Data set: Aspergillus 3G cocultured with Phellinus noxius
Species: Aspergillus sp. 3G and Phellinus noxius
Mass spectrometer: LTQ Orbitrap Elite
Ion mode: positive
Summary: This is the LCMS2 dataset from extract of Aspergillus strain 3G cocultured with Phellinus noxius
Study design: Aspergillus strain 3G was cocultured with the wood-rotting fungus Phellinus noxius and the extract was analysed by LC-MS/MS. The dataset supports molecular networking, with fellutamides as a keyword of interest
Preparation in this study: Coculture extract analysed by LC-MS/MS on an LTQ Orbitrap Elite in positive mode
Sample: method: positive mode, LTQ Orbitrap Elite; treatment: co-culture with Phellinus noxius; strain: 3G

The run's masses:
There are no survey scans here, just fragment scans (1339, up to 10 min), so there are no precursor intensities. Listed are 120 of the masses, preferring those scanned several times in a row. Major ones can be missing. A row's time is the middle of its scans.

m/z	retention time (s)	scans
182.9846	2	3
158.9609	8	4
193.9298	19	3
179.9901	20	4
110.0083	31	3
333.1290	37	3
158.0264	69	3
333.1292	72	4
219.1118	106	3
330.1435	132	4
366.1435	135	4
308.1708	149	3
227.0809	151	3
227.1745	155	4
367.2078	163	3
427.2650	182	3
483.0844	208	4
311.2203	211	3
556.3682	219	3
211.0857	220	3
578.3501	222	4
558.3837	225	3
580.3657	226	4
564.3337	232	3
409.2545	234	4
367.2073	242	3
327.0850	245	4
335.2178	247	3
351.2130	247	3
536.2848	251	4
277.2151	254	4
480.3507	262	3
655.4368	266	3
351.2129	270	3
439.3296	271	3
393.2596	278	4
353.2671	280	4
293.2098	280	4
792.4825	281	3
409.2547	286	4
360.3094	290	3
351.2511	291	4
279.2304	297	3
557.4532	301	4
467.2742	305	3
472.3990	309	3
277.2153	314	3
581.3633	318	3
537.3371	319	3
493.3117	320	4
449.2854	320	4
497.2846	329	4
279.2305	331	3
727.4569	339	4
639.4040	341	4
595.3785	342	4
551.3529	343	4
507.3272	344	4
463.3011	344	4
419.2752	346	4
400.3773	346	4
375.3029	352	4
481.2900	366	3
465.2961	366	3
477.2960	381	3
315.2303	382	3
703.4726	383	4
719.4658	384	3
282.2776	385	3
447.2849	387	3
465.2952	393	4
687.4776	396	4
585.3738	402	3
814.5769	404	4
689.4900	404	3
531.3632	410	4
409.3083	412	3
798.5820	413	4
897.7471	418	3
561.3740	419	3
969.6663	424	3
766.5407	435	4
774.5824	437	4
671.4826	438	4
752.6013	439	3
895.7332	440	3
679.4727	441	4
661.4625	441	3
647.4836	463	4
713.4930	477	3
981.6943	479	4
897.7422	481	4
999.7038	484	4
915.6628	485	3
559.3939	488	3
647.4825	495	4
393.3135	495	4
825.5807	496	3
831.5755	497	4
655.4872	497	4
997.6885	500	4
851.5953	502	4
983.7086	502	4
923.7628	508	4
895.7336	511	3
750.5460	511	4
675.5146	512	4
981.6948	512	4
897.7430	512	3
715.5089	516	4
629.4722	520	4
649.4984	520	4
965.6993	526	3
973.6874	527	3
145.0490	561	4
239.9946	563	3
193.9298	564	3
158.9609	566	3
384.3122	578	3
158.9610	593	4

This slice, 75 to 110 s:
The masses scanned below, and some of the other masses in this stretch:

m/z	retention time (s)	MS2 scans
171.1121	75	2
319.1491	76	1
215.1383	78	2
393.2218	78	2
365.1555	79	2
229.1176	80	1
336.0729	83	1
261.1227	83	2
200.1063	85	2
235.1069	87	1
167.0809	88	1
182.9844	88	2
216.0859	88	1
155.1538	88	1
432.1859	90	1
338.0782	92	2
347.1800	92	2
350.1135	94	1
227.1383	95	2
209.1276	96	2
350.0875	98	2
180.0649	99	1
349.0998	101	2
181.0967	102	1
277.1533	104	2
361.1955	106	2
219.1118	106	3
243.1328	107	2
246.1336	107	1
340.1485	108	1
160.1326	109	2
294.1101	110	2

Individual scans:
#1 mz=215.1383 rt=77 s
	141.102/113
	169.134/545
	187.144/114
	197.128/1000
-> Likely formula C10H18N2O3 ([M+H]+, ion C10H19N2O3+). (p = 0.76).
Chance of each structure for C10H18N2O3 [M+H]+:
Dethiobiotin, CC1NC(=O)NC1CCCCCC(=O)O, p=0.12
not listed, p=0.88
Assigned peaks:
m/z 197.128 C10H17N2O2+ (loss of H2O)
m/z 187.144 C9H19N2O2+ (loss of CO)
m/z 169.134 C9H17N2O+ (loss of CH2O2)
m/z 141.102 C7H13N2O+ (loss of C3H6O2)

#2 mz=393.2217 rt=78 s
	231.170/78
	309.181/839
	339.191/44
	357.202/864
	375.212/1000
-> Likely formula C17H32N2O8 ([M+H]+, ion C17H33N2O8+). (p = 0.93).
Assigned peaks:
m/z 375.212 C17H31N2O7+ (loss of H2O)
m/z 357.202 C17H29N2O6+ (loss of 2 H2O)
m/z 339.191 C17H27N2O5+ (loss of 3 H2O)
m/z 309.181 C16H25N2O4+
m/z 231.170 C11H23N2O3+

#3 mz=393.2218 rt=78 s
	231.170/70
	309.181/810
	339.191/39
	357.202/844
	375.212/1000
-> Likely formula C17H32N2O8 ([M+H]+, ion C17H33N2O8+). (p = 0.93).
Assigned peaks:
m/z 375.212 C17H31N2O7+ (loss of H2O)
m/z 357.202 C17H29N2O6+ (loss of 2 H2O)
m/z 309.181 C16H25N2O4+
m/z 231.170 C11H23N2O3+

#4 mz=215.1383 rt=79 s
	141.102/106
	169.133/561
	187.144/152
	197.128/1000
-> Likely formula C10H18N2O3 ([M+H]+, ion C10H19N2O3+). (p = 0.76).
Chance of each structure for C10H18N2O3 [M+H]+:
Dethiobiotin, CC1NC(=O)NC1CCCCCC(=O)O, p=0.12
not listed, p=0.88
Assigned peaks:
m/z 197.128 C10H17N2O2+ (loss of H2O)
m/z 187.144 C9H19N2O2+ (loss of CO)
m/z 169.133 C9H17N2O+ (loss of CH2O2)
m/z 141.102 C7H13N2O+ (loss of C3H6O2)

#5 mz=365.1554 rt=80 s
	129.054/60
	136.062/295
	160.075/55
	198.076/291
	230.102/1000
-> Fragments with one fitting formula: 136.062 C5H6N5+, 129.054 C6H9O3+. Possible markers: 136.062 (protonated adenine). Candidate ion formulas, none certain: C15H21N6O5+, score 0.36.

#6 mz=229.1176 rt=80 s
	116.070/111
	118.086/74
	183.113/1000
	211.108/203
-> [M+H]+ of C10H16N2O4; a weak lead is Pyroglutamylvaline, CC(C)C(NC(=O)C1CCC(=O)N1)C(=O)O or something close to it. (p = 0.52). Class: Carboxylic acids and derivatives.
Chance of each structure for C10H16N2O4 [M+H]+:
Pyroglutamylvaline, CC(C)C(NC(=O)C1CCC(=O)N1)C(=O)O, p=0.31
3-(3,6-dioxo-5-propan-2-ylpiperazin-2-yl)propanoic acid, CC(C)C1NC(=O)C(CCC(=O)O)NC1=O, p=0.11
not listed, p=0.58
Assigned peaks:
m/z 211.108 C10H15N2O3+ (loss of H2O)
m/z 183.113 C9H15N2O2+ (loss of CH2O2)
m/z 118.086 C5H12NO2+
m/z 116.070 C5H10NO2+

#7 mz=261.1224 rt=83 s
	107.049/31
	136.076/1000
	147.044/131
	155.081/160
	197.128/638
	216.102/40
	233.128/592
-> Likely formula C14H16N2O3 ([M+H]+, ion C14H17N2O3+). (p = 0.74).
Chance of each structure for C14H16N2O3 [M+H]+:
cyclo(tyrosyl-prolyl), O=C1NC(Cc2ccc(O)cc2)C(=O)N2CCCC12, p=0.16
not listed, p=0.84
Assigned peaks:
m/z 233.128 C13H17N2O2+ (loss of CO)
m/z 155.081 C7H11N2O2+
m/z 147.044 C9H7O2+
m/z 136.076 C8H10NO+

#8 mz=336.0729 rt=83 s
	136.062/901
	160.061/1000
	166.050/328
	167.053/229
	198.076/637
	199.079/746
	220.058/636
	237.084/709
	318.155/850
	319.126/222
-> Fragments with one fitting formula: 136.062 C5H6N5+. Possible markers: 136.062 (protonated adenine).

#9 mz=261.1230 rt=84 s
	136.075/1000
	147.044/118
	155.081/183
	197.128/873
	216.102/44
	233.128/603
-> Likely formula C14H16N2O3 ([M+H]+, ion C14H17N2O3+). (p = 0.74).
Chance of each structure for C14H16N2O3 [M+H]+:
cyclo(tyrosyl-prolyl), O=C1NC(Cc2ccc(O)cc2)C(=O)N2CCCC12, p=0.16
not listed, p=0.84
Assigned peaks:
m/z 233.128 C13H17N2O2+ (loss of CO)
m/z 216.102 C13H14NO2+ (loss of CH3NO)
m/z 155.081 C7H11N2O2+
m/z 147.044 C9H7O2+
m/z 136.075 C8H10NO+

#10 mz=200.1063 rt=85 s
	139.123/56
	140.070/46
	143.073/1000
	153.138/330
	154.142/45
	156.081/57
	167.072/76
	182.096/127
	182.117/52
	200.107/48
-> Likely formula C13H13NO ([M+H]+, ion C13H14NO+). (p = 0.85).
Assigned peaks:
m/z 200.107 C13H14NO+ (precursor)
m/z 182.096 C13H12N+ (loss of H2O)
m/z 156.081 C11H10N+ (loss of C2H4O)
m/z 143.073 C10H9N+•

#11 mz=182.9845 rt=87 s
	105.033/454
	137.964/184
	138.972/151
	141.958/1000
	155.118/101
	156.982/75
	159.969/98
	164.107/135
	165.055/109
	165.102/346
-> Likely inorganic or metal-containing ion. This scan alone may not settle the call. (p = 0.78)

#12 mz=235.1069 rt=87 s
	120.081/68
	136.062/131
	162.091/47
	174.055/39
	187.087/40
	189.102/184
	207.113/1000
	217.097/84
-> Tentative composition C12H15N2O3+. (p = 0.90).
Assigned peaks:
m/z 217.097 C12H13N2O2+ (loss of H2O)
m/z 207.113 C11H15N2O2+ (loss of CO)
m/z 189.102 C11H13N2O+ (loss of CH2O2)
m/z 187.087 C11H11N2O+ (loss of CH4O2)
m/z 162.091 C10H12NO+ (loss of C2H3NO2)
m/z 120.081 C8H10N+

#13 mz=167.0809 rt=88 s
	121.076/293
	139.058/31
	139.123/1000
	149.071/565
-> Likely formula C8H10N2O2 ([M+H]+, ion C8H11N2O2+). Some main peaks are unassigned, so the spectrum may be mixed.

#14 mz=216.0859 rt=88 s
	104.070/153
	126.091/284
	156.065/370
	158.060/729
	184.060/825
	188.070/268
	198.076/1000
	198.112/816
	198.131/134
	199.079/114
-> Tentative composition C9H14NO5+. (p = 0.83).
Assigned peaks:
m/z 198.076 C9H12NO4+ (loss of H2O)
m/z 184.060 C8H10NO4+ (loss of CH4O)
m/z 156.065 C7H10NO3+ (loss of C2H4O2)
m/z 126.091 C7H12NO+ (loss of C2H2O4)
m/z 104.070 C4H10NO2+

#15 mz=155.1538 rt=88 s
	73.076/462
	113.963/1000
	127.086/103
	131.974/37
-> Fragments with one fitting formula: 73.076 C3H9N2+.

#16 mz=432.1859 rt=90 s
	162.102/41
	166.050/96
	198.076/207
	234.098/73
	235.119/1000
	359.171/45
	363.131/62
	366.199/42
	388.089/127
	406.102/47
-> Tentative composition C20H26N5O6+. (p = 0.59).
Assigned peaks:
m/z 359.171 C18H23N4O4+ (loss of C2H3NO2)
m/z 235.119 C11H15N4O2+
m/z 234.098 C10H12N5O2+
m/z 198.076 C9H12NO4+
m/z 166.050 C8H8NO3+
m/z 162.102 C9H12N3+

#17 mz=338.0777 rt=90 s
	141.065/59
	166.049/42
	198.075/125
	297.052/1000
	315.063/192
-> Tentative composition C17H13ClN5O+. (p = 0.51).
Assigned peaks:
m/z 297.052 C15H10ClN4O+ (loss of C2H3N)

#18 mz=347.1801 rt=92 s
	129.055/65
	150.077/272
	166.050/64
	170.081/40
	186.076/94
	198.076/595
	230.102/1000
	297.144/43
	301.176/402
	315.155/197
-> Likely formula C15H26N2O7 ([M+H]+, ion C15H27N2O7+). (p = 0.87). Class: Carboxylic acids and derivatives.
Assigned peaks:
m/z 315.155 C14H23N2O6+ (loss of CH4O)
m/z 301.176 C14H25N2O5+ (loss of CH2O2)
m/z 297.144 C14H21N2O5+
m/z 230.102 C10H16NO5+
m/z 198.076 C9H12NO4+
m/z 186.076 C8H12NO4+
m/z 166.050 C8H8NO3+
m/z 129.055 C6H9O3+

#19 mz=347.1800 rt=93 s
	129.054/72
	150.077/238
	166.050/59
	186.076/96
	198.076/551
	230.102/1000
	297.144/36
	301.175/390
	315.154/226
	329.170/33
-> Likely formula C15H26N2O7 ([M+H]+, ion C15H27N2O7+). (p = 0.87). Class: Carboxylic acids and derivatives.
Assigned peaks:
m/z 315.154 C14H23N2O6+ (loss of CH4O)
m/z 301.175 C14H25N2O5+ (loss of CH2O2)
m/z 230.102 C10H16NO5+
m/z 198.076 C9H12NO4+
m/z 186.076 C8H12NO4+
m/z 166.050 C8H8NO3+
m/z 129.054 C6H9O3+

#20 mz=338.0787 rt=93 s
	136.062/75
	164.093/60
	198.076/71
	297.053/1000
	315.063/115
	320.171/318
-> Tentative composition C17H13ClN5O+. (p = 0.51).
Assigned peaks:
m/z 297.053 C15H10ClN4O+ (loss of C2H3N)
m/z 136.062 C5H6N5+

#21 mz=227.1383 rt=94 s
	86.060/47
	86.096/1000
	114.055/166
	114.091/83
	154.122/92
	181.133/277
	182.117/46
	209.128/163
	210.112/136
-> Likely formula C11H18N2O3 ([M+H]+, ion C11H19N2O3+). (p = 0.97). Class: Carboxylic acids and derivatives.
Chance of each structure for C11H18N2O3 [M+H]+:
CC(C)CC1NC(=O)C2C(O)CCN2C1=O, p=0.07
cyclo(L-Leu-L-4-Hyp), CC(C)CC1NC(=O)C2CC(O)CN2C1=O, p=0.06
CC(C)CC1N=C(O)C2CCC(O)N2C1=O, p=0.04
not listed, p=0.83
Assigned peaks:
m/z 210.112 C11H16NO3+ (loss of NH3)
m/z 209.128 C11H17N2O2+ (loss of H2O)
m/z 182.117 C10H16NO2+ (loss of CH3NO)
m/z 181.133 C10H17N2O+ (loss of CH2O2)
m/z 154.122 C9H16NO+ (loss of C2H3NO2)
m/z 114.091 C6H12NO+
m/z 114.055 C5H8NO2+
m/z 86.096 C5H12N+
m/z 86.060 C4H8NO+

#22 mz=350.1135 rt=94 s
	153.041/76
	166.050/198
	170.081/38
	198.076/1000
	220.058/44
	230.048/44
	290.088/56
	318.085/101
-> Candidate ion formulas, none certain: C17H21NO5P+, score 0.78; C18H21ClNO4+, score 0.09.

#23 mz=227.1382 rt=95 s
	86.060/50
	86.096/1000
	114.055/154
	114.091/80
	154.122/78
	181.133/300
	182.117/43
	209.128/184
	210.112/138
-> Likely formula C11H18N2O3 ([M+H]+, ion C11H19N2O3+). (p = 0.94). Class: Carboxylic acids and derivatives.
Chance of each structure for C11H18N2O3 [M+H]+:
CC(C)CC1NC(=O)C2C(O)CCN2C1=O, p=0.27
cyclo(L-Leu-L-4-Hyp), CC(C)CC1NC(=O)C2CC(O)CN2C1=O, p=0.12
cyclo(2-Hydroxy-Pro-Leu), CC(C)CC1NC(=O)C2(O)CCCN2C1=O, p=0.09
CCC(C)C1NC(=O)C2C(O)CCN2C1=O, p=0.06
CC(C)CC1N=C(O)C2CCC(O)N2C1=O, p=0.06
not listed, p=0.40
Assigned peaks:
m/z 210.112 C11H16NO3+ (loss of NH3)
m/z 209.128 C11H17N2O2+ (loss of H2O)
m/z 182.117 C10H16NO2+ (loss of CH3NO)
m/z 181.133 C10H17N2O+ (loss of CH2O2)
m/z 154.122 C9H16NO+ (loss of C2H3NO2)
m/z 114.091 C6H12NO+
m/z 114.055 C5H8NO2+
m/z 86.096 C5H12N+
m/z 86.060 C4H8NO+

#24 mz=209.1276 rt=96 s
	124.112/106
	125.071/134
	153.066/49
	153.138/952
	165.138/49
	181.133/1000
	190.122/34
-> Comes out with scan 21, and the two masses fit one molecule, C11H18N2O3, as [M+H]+ there and [M+H-H2O]+ here. So this ion is probably C11H17N2O2+.
Assigned peaks:
m/z 181.133 C10H17N2O+ (loss of CO)
m/z 165.138 C10H17N2+ (loss of CO2)
m/z 153.138 C9H17N2+ (loss of C2O2)
m/z 153.066 C7H9N2O2+ (loss of C4H8)
m/z 125.071 C6H9N2O+ (loss of C5H8O)
m/z 124.112 C8H14N+ (loss of C3H3NO2)

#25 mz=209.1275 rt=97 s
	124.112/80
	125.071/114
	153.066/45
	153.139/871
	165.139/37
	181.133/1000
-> Appears at about the same time as scan 21, and together they fit one molecule, C11H18N2O3, as [M+H]+ there and [M+H-H2O]+ here. The ion is then C11H17N2O2+.
Assigned peaks:
m/z 181.133 C10H17N2O+ (loss of CO)
m/z 153.139 C9H17N2+ (loss of C2O2)
m/z 153.066 C7H9N2O2+ (loss of C4H8)
m/z 125.071 C6H9N2O+ (loss of C5H8O)
m/z 124.112 C8H14N+ (loss of C3H3NO2)

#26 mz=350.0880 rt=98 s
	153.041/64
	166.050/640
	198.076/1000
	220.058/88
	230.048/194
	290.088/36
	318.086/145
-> Candidate ion formulas, none certain: C13H20NO8S+, score 0.10.

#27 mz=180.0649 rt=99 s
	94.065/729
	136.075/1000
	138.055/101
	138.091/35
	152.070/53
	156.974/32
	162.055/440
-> C9H9NO3, [M+H]+: 4-Acetamidobenzoic acid or an isomer (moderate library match). CC(=O)Nc1ccc(C(=O)O)cc1. (Benzenoids / Benzene and substituted derivatives).
Assigned peaks:
m/z 162.055 C9H8NO2+ (loss of H2O)
m/z 138.055 C7H8NO2+ (loss of C2H2O)
m/z 136.075 C8H10NO+ (loss of CO2)
m/z 94.065 C6H8N+ (loss of C3H2O3)

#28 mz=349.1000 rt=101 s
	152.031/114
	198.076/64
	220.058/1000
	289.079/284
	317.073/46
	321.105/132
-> Mass differences fit CO to 321.105, C2H4O2 to 289.079, C5H7NO3 to 220.058.

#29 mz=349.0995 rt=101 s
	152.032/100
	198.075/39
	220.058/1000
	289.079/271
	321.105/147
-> Mass differences fit CO to 321.105, C2H4O2 to 289.079, C5H7NO3 to 220.058.

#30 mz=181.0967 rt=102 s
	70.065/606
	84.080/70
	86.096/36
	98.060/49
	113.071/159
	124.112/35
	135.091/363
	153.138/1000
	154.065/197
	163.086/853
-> Tentative composition C9H13N2O2+. (p = 0.67).
Assigned peaks:
m/z 163.086 C9H11N2O+ (loss of H2O)
m/z 135.091 C8H11N2+ (loss of CH2O2)
m/z 113.071 C5H9N2O+ (loss of C4H4O)
m/z 98.060 C5H8NO+ (loss of C4H5NO)
m/z 84.080 C5H10N+ (loss of C4H3NO2)
m/z 70.065 C4H8N+

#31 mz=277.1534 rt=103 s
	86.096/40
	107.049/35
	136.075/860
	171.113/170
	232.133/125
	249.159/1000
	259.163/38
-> Formula C15H20N2O3, ion [M+H]+. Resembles Cyclo(Tyr-Leu) (CC(C)CC1NC(=O)C(Cc2ccc(O)cc2)NC1=O) but not peak for peak; possibly an isomer. Belongs to Organic acids and derivatives / Carboxylic acids and derivatives.
Assigned peaks:
m/z 249.159 C14H21N2O2+ (loss of CO)
m/z 232.133 C14H18NO2+ (loss of CH3NO)
m/z 171.113 C8H15N2O2+
m/z 136.075 C8H10NO+
m/z 107.049 C7H7O+
m/z 86.096 C5H12N+

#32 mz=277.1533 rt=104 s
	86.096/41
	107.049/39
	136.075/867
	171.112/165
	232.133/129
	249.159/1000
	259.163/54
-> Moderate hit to Cyclo(Tyr-Leu), c1(CC2NC(=O)C(CC(C)C)NC2=O)ccc(O)cc1; C15H20N2O3 as [M+H]+. The formula is firmer than the structure. Belongs to Organic acids and derivatives > Carboxylic acids and derivatives.
Assigned peaks:
m/z 249.159 C14H21N2O2+ (loss of CO)
m/z 232.133 C14H18NO2+ (loss of CH3NO)
m/z 171.112 C8H15N2O2+
m/z 136.075 C8H10NO+
m/z 107.049 C7H7O+
m/z 86.096 C5H12N+

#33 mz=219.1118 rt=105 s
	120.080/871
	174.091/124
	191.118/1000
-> Likely formula C12H14N2O2 ([M+H]+, ion C12H15N2O2+). (p = 0.80).
Chance of each structure for C12H14N2O2 [M+H]+:
Cyclo(L-Phe-Ala), CC1NC(=O)C(Cc2ccccc2)NC1=O, p=0.48
not listed, p=0.52
Assigned peaks:
m/z 191.118 C11H15N2O+ (loss of CO)
m/z 174.091 C11H12NO+ (loss of CH3NO)
m/z 120.080 C8H10N+ (loss of C4H5NO2)

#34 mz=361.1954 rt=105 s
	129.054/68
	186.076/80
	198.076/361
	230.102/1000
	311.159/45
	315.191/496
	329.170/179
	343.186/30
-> Likely formula C16H28N2O7 ([M+H]+, ion C16H29N2O7+). (p = 0.99). Class: Carboxylic acids and derivatives.
Assigned peaks:
m/z 329.170 C15H25N2O6+ (loss of CH4O)
m/z 315.191 C15H27N2O5+ (loss of CH2O2)
m/z 311.159 C15H23N2O5+
m/z 230.102 C10H16NO5+
m/z 198.076 C9H12NO4+
m/z 186.076 C8H12NO4+
m/z 129.054 C6H9O3+

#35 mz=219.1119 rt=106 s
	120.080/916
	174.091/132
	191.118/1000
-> Likely formula C12H14N2O2 ([M+H]+, ion C12H15N2O2+). (p = 0.80).
Chance of each structure for C12H14N2O2 [M+H]+:
Cyclo(L-Phe-Ala), CC1NC(=O)C(Cc2ccccc2)NC1=O, p=0.48
not listed, p=0.52
Assigned peaks:
m/z 191.118 C11H15N2O+ (loss of CO)
m/z 174.091 C11H12NO+ (loss of CH3NO)
m/z 120.080 C8H10N+ (loss of C4H5NO2)

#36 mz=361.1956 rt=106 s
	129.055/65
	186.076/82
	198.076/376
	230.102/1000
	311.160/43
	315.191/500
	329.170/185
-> Likely formula C16H28N2O7 ([M+H]+, ion C16H29N2O7+). (p = 0.99). Class: Carboxylic acids and derivatives.
Assigned peaks:
m/z 329.170 C15H25N2O6+ (loss of CH4O)
m/z 315.191 C15H27N2O5+ (loss of CH2O2)
m/z 311.160 C15H23N2O5+
m/z 230.102 C10H16NO5+
m/z 198.076 C9H12NO4+
m/z 186.076 C8H12NO4+
m/z 129.055 C6H9O3+

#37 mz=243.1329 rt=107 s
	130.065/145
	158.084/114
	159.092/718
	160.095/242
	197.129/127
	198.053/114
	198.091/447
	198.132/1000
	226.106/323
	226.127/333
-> Tentative composition C11H19N2O4+. Some main peaks are unassigned, so the spectrum may be mixed.

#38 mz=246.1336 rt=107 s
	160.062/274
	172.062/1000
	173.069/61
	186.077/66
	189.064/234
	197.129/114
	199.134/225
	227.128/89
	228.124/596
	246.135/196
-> Tentative composition C12H16N5O+. (p = 0.57).
Assigned peaks:
m/z 246.135 C12H16N5O+ (precursor)
m/z 228.124 C12H14N5+ (loss of H2O)
m/z 189.064 C8H7N5O+•
m/z 186.077 C9H8N5+ (loss of C3H8O)
m/z 172.062 C8H6N5+ (loss of C4H10O)
m/z 160.062 C7H6N5+ (loss of C5H10O)

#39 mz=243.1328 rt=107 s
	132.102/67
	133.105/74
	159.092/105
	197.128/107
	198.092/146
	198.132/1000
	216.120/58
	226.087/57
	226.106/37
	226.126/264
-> Likely formula C11H18N2O4 ([M+H]+, ion C11H19N2O4+). Some main peaks are unassigned, so the spectrum may be mixed.

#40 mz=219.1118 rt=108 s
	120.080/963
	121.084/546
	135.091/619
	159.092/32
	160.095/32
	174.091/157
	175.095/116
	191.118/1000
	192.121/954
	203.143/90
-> Likely formula C12H14N2O2 ([M+H]+, ion C12H15N2O2+). (p = 0.87).
Chance of each structure for C12H14N2O2 [M+H]+:
Rogletimide, CCC1(c2ccncc2)CCC(=O)NC1=O, p=0.28
Cyclo(L-Phe-Ala), CC1NC(=O)C(Cc2ccccc2)NC1=O, p=0.06
not listed, p=0.66
Assigned peaks:
m/z 191.118 C11H15N2O+ (loss of CO)
m/z 174.091 C11H12NO+ (loss of CH3NO)
m/z 135.091 C8H11N2+ (loss of C4H4O2)
m/z 120.080 C8H10N+ (loss of C4H5NO2)

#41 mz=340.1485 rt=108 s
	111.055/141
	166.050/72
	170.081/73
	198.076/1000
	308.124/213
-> Tentative composition C15H22N3O6+. (p = 0.83).
Assigned peaks:
m/z 308.124 C14H18N3O5+ (loss of CH4O)
m/z 198.076 C9H12NO4+
m/z 170.081 C8H12NO3+
m/z 166.050 C8H8NO3+
m/z 111.055 C5H7N2O+

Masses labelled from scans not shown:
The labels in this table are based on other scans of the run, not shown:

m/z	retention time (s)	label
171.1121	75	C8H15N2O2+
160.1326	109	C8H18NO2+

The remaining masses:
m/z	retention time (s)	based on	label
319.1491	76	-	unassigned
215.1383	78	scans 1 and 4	probably C10H18N2O3 [M+H]+
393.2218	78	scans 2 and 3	probably C17H32N2O8 [M+H]+
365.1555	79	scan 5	unassigned
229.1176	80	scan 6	tentatively Pyroglutamylvaline or an isomer, C10H16N2O4 [M+H]+
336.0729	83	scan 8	unassigned
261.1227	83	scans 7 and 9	probably C14H16N2O3 [M+H]+
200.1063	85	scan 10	probably C13H13NO [M+H]+
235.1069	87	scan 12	tentatively C12H15N2O3+
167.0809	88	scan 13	probably C8H10N2O2 [M+H]+ (the spectrum may be mixed)
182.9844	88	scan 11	probably an inorganic or metal-containing ion
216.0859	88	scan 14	tentatively C9H14NO5+
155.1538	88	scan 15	unassigned
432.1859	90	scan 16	tentatively C20H26N5O6+
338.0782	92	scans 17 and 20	tentatively C17H13ClN5O+
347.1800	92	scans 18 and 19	probably C15H26N2O7 [M+H]+
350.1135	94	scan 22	unassigned
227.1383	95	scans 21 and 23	probably C11H18N2O3 [M+H]+
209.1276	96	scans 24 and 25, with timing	probably [M+H-H2O]+ of the molecule that gives 227.1383 (C11H18N2O3)
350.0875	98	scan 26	unassigned
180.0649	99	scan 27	tentatively 4-Acetamidobenzoic acid or an isomer, C9H9NO3 [M+H]+
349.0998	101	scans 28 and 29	unassigned
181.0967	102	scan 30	tentatively C9H13N2O2+
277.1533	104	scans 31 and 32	tentatively Cyclo(Tyr-Leu) or an isomer, C15H20N2O3 [M+H]+
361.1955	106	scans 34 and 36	probably C16H28N2O7 [M+H]+
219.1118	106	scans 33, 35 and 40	probably C12H14N2O2 [M+H]+
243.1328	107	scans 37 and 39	probably C11H18N2O4 [M+H]+ (the spectrum may be mixed)
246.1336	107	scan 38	tentatively C12H16N5O+
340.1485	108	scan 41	tentatively C15H22N3O6+
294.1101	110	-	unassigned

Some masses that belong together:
- At 95 s, 2 masses probably come from one molecule, C11H18N2O3: 227.1383 [M+H]+ and 209.1276 [M+H-H2O]+.